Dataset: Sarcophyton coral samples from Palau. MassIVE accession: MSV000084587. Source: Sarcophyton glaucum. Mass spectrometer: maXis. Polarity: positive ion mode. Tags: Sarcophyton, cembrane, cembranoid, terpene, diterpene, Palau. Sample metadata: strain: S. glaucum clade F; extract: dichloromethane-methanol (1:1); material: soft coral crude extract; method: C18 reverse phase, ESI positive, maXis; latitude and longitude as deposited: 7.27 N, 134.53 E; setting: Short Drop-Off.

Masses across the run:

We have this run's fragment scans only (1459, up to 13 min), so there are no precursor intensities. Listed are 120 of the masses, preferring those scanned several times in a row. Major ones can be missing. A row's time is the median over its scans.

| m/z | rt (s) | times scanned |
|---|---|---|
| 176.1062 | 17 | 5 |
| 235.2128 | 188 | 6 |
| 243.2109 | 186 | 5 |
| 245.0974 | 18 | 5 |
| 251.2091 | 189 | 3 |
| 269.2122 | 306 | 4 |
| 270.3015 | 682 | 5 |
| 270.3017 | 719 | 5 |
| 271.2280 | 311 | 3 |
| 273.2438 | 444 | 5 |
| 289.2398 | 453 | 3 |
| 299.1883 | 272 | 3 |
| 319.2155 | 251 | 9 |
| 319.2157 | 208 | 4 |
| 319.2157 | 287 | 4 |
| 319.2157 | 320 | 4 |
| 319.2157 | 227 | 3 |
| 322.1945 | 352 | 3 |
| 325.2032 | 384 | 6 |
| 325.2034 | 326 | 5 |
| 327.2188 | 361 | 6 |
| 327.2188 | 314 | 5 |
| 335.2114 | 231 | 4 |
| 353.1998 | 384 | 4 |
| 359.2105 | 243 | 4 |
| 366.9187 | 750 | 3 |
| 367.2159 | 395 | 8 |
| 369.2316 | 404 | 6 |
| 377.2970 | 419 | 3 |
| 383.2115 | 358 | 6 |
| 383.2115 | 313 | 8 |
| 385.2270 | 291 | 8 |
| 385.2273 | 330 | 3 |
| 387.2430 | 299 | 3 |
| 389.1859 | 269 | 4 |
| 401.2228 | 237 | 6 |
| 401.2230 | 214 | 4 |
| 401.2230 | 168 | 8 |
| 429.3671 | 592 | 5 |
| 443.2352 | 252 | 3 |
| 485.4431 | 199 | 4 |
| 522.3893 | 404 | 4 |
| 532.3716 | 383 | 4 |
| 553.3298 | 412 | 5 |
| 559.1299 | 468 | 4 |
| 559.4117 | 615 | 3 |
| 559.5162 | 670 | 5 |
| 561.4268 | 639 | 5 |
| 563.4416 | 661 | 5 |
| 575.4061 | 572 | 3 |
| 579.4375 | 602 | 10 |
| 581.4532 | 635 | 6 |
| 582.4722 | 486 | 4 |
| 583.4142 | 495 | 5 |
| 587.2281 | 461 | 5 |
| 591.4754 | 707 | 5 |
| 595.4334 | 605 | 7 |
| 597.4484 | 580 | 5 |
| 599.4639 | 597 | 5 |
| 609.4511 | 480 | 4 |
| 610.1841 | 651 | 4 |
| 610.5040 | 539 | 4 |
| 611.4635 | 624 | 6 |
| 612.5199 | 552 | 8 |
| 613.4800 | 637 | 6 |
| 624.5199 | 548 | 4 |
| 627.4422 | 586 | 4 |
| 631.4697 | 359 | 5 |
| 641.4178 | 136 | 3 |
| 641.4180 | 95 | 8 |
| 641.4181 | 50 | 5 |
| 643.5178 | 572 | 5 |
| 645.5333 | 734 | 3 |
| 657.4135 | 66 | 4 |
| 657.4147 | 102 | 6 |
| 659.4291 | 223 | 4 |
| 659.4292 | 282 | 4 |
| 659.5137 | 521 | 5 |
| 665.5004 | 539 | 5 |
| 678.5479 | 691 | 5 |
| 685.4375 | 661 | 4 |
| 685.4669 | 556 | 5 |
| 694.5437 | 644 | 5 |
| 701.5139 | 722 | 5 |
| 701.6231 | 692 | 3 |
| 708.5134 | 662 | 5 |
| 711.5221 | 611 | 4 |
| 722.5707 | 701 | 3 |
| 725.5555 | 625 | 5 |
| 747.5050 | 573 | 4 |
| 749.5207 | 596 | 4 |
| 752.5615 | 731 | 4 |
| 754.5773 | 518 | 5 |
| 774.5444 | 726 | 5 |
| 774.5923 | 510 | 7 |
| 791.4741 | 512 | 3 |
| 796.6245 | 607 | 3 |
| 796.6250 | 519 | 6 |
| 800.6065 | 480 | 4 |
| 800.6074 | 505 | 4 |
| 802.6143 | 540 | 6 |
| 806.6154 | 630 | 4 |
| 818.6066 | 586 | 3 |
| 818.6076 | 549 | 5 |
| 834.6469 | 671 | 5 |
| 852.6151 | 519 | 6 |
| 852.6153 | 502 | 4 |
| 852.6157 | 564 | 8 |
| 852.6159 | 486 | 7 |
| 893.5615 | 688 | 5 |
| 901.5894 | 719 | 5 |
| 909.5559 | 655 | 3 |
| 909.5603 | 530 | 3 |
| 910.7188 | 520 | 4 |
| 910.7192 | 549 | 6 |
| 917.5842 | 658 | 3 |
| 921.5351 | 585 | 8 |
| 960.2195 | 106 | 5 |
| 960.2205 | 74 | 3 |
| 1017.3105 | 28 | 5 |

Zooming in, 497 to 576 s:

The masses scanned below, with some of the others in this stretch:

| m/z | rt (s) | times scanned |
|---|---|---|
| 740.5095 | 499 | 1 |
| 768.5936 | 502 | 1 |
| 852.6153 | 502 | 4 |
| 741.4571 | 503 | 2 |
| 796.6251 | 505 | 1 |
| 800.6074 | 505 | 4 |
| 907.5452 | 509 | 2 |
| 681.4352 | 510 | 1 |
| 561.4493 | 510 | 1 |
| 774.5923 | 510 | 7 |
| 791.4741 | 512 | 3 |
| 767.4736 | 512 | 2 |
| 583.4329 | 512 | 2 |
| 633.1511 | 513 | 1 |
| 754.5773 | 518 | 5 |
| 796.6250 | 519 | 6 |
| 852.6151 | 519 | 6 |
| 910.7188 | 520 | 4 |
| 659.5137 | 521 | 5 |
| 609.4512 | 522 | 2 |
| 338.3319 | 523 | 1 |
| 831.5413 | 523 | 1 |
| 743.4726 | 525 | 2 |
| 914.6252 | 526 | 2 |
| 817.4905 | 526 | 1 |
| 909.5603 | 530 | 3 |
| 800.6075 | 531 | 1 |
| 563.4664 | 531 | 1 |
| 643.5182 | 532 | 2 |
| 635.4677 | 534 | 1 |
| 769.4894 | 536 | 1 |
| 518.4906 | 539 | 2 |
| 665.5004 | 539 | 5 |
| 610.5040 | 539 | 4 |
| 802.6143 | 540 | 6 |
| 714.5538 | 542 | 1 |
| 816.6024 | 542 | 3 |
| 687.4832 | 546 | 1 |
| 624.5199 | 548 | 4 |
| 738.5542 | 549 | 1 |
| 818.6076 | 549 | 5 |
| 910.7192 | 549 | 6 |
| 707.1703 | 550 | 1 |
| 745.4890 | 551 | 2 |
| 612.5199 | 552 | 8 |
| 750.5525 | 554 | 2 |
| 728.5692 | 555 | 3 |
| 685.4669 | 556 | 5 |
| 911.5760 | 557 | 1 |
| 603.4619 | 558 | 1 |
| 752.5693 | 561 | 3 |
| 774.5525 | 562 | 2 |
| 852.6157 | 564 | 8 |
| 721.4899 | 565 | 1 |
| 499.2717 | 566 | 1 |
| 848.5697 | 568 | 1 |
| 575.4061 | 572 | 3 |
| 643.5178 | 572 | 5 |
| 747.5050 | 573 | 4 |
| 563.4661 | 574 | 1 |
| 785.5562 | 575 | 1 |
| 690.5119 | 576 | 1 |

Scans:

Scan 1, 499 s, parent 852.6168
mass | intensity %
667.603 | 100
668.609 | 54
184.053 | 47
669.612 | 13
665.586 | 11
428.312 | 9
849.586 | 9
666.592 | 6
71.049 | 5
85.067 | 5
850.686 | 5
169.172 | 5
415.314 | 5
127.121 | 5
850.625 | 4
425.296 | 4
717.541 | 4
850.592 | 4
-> Best ion formula, uncertain: C48H87NO9P+. (p = 0.52).
Fragment ions:
m/z 717.541 C40H78O8P+ (C8H9NO lost)
m/z 668.609 C41H83NO3P+ (C7H4O6 lost)
m/z 667.603 C45H79O3+ (C3H8NO6P lost)
m/z 428.312 C20H47NO6P+
m/z 71.049 C4H7O+

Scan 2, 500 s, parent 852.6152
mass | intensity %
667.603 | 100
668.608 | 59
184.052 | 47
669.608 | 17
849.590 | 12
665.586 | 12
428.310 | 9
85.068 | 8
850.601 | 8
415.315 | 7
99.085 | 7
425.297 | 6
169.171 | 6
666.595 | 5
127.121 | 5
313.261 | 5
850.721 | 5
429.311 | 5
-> Best ion formula, uncertain: C48H87NO9P+. (p = 0.52).
Fragment ions:
m/z 668.608 C45H80O3+•
m/z 667.603 C45H79O3+ (C3H8NO6P lost)
m/z 666.595 C41H81NO3P+ (C7H6O6 lost)

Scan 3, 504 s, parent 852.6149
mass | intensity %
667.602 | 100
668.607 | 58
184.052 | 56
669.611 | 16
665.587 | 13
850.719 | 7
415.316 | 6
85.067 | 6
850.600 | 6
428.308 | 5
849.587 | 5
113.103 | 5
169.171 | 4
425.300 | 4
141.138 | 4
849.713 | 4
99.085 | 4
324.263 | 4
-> Best ion formula, uncertain: C48H87NO9P+. (p = 0.52).
Fragment ions:
m/z 667.602 C45H79O3+ (C3H8NO6P lost)
m/z 665.587 C45H77O3+ (C3H10NO6P lost)

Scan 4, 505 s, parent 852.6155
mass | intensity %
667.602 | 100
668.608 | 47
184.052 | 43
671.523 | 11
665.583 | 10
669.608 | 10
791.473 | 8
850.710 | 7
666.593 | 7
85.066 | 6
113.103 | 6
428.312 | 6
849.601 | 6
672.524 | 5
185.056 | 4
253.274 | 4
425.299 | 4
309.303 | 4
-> Best ion formula, uncertain: C48H87NO9P+. (p = 0.52).
Fragment ions:
m/z 667.602 C45H79O3+ (C3H8NO6P lost)
m/z 666.593 C41H81NO3P+ (C7H6O6 lost)
m/z 665.583 C38H82O6P+ (C10H5NO3 lost)
m/z 428.312 C20H47NO6P+

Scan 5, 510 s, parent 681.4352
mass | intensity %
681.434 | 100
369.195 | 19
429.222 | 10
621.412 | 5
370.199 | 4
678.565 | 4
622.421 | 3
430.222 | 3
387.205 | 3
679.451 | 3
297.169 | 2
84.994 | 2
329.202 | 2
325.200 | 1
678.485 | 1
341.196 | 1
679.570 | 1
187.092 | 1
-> Losses from the precursor: C2H4O2 to 621.412.

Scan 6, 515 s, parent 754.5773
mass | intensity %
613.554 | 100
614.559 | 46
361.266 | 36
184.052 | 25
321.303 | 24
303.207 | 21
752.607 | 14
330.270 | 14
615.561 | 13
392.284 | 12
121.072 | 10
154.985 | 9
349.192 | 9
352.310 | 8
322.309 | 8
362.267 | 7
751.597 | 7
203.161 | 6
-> Best ion formula, uncertain: C43H81NO7P+. (p = 0.52).
Fragment ions:
m/z 613.554 C41H73O3+ (C2H8NO4P lost)
m/z 349.192 C20H30O3P+

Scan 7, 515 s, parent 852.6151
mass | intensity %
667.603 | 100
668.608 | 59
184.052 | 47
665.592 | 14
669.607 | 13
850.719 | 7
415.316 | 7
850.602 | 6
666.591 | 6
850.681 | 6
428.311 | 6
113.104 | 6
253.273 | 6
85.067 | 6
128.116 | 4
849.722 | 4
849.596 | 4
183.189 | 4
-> Best ion formula, uncertain: C48H87NO9P+. (p = 0.52).
Fragment ions:
m/z 668.608 C41H83NO3P+ (C7H4O6 lost)
m/z 667.603 C45H79O3+ (C3H8NO6P lost)

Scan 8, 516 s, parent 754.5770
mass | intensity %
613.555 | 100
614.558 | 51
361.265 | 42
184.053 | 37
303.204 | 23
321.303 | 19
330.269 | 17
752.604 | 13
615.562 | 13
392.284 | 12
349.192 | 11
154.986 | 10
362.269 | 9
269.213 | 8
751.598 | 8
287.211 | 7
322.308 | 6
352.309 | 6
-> Best ion formula, uncertain: C43H81NO7P+. (p = 0.52).
Fragment ions:
m/z 613.555 C41H73O3+ (C2H8NO4P lost)
m/z 349.192 C20H30O3P+

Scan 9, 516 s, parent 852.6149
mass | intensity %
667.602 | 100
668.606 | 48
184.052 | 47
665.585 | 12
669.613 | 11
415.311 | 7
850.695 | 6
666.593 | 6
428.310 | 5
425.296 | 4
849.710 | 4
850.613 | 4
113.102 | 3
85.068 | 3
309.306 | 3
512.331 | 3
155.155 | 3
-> Best ion formula, uncertain: C48H87NO9P+. (p = 0.52).
Fragment ions:
m/z 667.602 C45H79O3+ (C3H8NO6P lost)
m/z 666.593 C41H81NO3P+ (C7H6O6 lost)

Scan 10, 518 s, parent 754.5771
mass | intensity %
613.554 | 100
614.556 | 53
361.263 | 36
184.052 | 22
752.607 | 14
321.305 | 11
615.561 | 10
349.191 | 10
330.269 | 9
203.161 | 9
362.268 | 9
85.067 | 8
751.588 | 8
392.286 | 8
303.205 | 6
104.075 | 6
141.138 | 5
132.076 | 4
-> Best ion formula, uncertain: C43H81NO7P+. (p = 0.52).
Fragment ions:
m/z 613.554 C41H73O3+ (C2H8NO4P lost)

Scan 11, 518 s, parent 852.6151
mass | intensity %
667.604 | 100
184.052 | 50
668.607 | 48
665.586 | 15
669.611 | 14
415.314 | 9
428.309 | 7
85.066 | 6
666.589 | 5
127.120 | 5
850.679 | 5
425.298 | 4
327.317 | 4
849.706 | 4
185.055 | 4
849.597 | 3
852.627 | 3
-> Best ion formula, uncertain: C48H87NO9P+. (p = 0.52).
Fragment ions:
m/z 667.604 C45H79O3+ (C3H8NO6P lost)

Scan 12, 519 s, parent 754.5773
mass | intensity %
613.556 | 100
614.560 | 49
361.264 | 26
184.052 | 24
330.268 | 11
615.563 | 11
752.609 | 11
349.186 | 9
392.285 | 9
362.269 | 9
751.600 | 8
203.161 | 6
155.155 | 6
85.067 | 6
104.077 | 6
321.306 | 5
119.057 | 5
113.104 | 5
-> Best ion formula, uncertain: C43H81NO7P+. (p = 0.52).
Fragment ions:
m/z 613.556 C41H73O3+ (C2H8NO4P lost)

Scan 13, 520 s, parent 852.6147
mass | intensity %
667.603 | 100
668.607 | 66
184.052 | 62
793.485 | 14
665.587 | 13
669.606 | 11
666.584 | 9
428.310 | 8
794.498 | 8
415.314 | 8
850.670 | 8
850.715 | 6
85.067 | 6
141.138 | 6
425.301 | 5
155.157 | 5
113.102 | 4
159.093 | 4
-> Best ion formula, uncertain: C48H87NO9P+. (p = 0.52).
Fragment ions:
m/z 667.603 C45H79O3+ (C3H8NO6P lost)
m/z 666.584 C44H76NO3+ (C4H11O6P lost)
m/z 665.587 C45H77O3+ (C3H10NO6P lost)

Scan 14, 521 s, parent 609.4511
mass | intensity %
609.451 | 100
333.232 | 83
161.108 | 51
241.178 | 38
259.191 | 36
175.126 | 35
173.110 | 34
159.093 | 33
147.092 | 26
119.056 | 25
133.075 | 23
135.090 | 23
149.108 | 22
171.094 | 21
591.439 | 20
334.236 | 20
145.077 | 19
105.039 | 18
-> Losses from the precursor: H2O to 591.439. Fragments with one fitting formula: 149.108 C9H13N2+, 147.092 C9H11N2+, 145.077 C9H9N2+.

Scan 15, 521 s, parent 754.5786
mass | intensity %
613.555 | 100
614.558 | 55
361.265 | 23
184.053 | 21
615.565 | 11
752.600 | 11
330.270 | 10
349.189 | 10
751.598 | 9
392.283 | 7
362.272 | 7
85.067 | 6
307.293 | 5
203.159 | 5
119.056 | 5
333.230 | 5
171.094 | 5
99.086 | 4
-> Best ion formula, uncertain: C43H81NO7P+. (p = 0.52).
Fragment ions:
m/z 613.555 C41H73O3+ (C2H8NO4P lost)

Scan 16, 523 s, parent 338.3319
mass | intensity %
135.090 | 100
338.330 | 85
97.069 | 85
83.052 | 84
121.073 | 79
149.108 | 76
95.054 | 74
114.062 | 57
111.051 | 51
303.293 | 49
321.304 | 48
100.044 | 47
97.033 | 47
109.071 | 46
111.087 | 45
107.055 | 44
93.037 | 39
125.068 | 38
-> Losses from the precursor: NH3 to 321.304.

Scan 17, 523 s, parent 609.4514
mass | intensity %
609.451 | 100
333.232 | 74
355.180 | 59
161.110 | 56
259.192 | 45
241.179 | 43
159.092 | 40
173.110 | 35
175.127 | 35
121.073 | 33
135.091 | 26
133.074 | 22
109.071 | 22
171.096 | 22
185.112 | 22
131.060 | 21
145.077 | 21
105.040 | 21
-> Fragments with one fitting formula: 159.092 C10H11N2+, 145.077 C9H9N2+. Often a marker: 159.092 (tryptophan immonium); isomers are possible.

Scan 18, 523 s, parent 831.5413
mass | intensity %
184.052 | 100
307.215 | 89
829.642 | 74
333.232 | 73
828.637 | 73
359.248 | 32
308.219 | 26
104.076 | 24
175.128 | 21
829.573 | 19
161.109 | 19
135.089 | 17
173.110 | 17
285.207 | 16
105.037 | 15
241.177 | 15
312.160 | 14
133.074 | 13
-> No confident match or formula.

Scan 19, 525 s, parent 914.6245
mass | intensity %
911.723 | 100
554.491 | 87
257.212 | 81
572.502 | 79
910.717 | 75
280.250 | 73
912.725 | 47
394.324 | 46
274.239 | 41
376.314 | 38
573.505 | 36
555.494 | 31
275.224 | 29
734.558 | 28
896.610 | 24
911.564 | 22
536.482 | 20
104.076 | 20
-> Losses from the precursor: H2O to 896.610, C6H12O6 to 734.558.

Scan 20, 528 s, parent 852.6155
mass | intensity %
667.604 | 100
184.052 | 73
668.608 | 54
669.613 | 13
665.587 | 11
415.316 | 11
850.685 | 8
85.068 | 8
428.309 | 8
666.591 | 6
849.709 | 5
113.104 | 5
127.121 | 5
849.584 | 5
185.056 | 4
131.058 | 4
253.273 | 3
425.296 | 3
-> Best ion formula, uncertain: C48H87NO9P+. (p = 0.52).
Fragment ions:
m/z 668.608 C45H80O3+•
m/z 667.604 C45H79O3+ (C3H8NO6P lost)
m/z 665.587 C45H77O3+ (C3H10NO6P lost)

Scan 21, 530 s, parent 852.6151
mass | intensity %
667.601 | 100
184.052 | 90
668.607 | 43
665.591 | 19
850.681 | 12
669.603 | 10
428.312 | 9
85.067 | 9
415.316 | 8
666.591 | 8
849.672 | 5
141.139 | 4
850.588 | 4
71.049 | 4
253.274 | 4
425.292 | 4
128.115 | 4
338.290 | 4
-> Best ion formula, uncertain: C48H87NO9P+. (p = 0.52).
Fragment ions:
m/z 667.601 C45H79O3+ (C3H8NO6P lost)
m/z 428.312 C20H47NO6P+
m/z 71.049 C4H7O+

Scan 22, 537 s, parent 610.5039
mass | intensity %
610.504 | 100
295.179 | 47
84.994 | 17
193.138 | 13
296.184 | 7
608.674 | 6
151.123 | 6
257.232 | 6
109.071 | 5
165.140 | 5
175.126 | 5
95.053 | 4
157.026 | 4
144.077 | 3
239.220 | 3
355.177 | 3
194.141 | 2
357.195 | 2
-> Fragments with one fitting formula: 151.123 C9H15N2+, 144.077 C5H10N3O2+.

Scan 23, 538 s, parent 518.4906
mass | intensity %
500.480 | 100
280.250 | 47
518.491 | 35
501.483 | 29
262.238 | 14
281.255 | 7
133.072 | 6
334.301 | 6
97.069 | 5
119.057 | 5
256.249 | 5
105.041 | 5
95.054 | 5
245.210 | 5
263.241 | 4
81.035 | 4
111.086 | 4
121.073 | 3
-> Losses from the precursor: H2O to 500.480. Tentative formulas, best first: C29H64N3O4+ 0.08.

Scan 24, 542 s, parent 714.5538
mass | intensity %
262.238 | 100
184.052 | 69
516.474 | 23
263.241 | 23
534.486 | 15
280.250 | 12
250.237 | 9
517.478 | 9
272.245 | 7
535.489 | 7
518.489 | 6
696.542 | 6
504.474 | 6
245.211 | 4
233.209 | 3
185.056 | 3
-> Likely the lipid HexCer 34:2;O3 (C40H75NO9, [M+H]+). (p = 0.76).
Fragment ions:
m/z 696.542 C40H74NO8+ (H2O lost)
m/z 534.486 C34H64NO3+ (C6H12O6 lost)
m/z 262.238 C14H32NO3+
m/z 245.211 C14H29O3+
m/z 184.052 C12H8O2+•

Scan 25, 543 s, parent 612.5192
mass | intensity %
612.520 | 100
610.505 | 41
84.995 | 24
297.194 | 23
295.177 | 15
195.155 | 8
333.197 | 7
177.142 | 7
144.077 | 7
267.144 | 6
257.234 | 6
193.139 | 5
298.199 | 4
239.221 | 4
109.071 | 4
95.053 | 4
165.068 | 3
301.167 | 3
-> Fragments with one fitting formula: 144.077 C5H10N3O2+.

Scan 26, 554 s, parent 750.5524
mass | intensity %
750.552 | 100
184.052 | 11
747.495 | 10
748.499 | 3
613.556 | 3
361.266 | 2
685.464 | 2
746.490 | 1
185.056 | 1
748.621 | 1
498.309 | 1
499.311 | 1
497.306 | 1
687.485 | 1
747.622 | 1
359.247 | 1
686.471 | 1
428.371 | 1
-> Best ion formula, uncertain: C41H77NNaO9+. Another ion of the same compound would help confirm this.

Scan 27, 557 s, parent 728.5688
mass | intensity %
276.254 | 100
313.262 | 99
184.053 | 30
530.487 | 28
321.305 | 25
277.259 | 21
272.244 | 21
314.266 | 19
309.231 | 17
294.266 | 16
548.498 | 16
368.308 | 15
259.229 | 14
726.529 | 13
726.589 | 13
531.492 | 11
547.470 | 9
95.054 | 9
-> Best ion formula, uncertain: C41H78NO9+.

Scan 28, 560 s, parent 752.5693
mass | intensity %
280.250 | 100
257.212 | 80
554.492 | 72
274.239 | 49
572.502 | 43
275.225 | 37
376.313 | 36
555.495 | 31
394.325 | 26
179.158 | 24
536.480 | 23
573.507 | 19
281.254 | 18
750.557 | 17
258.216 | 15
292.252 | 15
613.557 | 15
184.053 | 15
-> Best ion formula, uncertain: C43H78NO9+. Another ion of the same compound would help confirm this. (p = 0.76).
Fragment ions:
m/z 613.557 C41H73O3+ (C2H5NO6 lost)
m/z 554.492 C37H64NO2+ (C6H14O7 lost)
m/z 376.313 C28H40+•
m/z 275.225 C18H29NO+•
m/z 257.212 C15H29O3+
m/z 184.053 C12H8O2+•

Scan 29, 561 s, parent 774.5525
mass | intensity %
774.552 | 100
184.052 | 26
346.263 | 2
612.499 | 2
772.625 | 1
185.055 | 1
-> Likely the lipid HexCer 37:4;O3 (C43H77NO9, [M+Na]+). This scan alone may not settle the call. (p = 0.79).
Fragment ions:
m/z 774.552 precursor
m/z 612.499 C39H66NO4+
m/z 184.052 C12H8O2+•

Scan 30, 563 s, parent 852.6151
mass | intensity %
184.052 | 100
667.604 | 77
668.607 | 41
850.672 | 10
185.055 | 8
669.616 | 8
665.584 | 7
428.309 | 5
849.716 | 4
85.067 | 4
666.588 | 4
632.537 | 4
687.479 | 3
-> Best ion formula, uncertain: C48H87NO9P+. (p = 0.52).
Fragment ions:
m/z 669.616 C45H81O3+ (C3H6NO6P lost)
m/z 667.604 C45H79O3+ (C3H8NO6P lost)
m/z 665.584 C38H82O6P+ (C10H5NO3 lost)
m/z 632.537 C36H75NO5P+

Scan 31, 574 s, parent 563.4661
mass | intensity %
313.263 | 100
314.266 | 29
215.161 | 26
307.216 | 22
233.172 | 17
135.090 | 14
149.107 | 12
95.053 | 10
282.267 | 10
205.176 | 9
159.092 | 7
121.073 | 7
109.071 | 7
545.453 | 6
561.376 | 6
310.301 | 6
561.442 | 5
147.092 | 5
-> Fragments with one fitting formula: 159.092 C10H11N2+, 149.107 C9H13N2+.

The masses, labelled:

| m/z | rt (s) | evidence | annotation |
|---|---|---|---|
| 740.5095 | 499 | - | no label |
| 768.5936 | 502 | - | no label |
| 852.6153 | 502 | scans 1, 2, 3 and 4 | tentatively C48H87NO9P+ |
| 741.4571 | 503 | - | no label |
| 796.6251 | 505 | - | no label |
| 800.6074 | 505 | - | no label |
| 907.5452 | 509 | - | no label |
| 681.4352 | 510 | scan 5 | no label |
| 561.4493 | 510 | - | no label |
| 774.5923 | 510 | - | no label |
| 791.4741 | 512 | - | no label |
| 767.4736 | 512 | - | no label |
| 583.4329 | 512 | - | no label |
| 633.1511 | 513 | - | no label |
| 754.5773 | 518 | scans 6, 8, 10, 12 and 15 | tentatively C43H81NO7P+ |
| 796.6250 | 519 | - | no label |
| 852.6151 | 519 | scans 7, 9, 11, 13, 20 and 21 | tentatively C48H87NO9P+ |
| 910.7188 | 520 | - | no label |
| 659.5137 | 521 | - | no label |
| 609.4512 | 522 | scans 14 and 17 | no label |
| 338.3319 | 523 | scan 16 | no label |
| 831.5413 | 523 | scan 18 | no label |
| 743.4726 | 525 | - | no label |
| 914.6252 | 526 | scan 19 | no label |
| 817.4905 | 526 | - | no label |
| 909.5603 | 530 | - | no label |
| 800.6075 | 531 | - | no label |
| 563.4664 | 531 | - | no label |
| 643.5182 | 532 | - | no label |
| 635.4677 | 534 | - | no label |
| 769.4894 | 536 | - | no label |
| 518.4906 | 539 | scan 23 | no label |
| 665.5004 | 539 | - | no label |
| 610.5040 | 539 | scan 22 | no label |
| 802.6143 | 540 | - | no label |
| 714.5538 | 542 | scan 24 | likely HexCer 34:2;O3, C40H75NO9 [M+H]+ |
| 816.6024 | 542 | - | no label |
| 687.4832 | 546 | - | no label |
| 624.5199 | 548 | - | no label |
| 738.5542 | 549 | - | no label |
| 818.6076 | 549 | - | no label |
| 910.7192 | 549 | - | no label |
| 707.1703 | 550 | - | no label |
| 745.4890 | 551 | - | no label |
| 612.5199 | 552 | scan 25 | no label |
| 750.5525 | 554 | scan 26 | tentatively C41H77NNaO9+ |
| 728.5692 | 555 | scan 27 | tentatively C41H78NO9+ |
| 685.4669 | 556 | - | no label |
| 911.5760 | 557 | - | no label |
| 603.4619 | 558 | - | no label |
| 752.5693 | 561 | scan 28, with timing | probably [M+H]+ of the molecule that gives 774.5525 (likely HexCer 37:4;O3) |
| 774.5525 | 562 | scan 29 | likely HexCer 37:4;O3, C43H77NO9 [M+Na]+ |
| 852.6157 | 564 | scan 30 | tentatively C48H87NO9P+ |
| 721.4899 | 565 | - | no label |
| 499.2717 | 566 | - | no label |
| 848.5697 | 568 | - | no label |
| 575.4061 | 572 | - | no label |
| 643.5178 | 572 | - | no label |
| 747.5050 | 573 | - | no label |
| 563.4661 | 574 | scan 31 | no label |
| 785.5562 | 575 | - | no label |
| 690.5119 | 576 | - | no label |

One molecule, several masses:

- At 562 s, 2 masses probably come from one molecule, likely HexCer 37:4;O3 (C43H77NO9): 774.5525 [M+Na]+ and 752.5693 [M+H]+.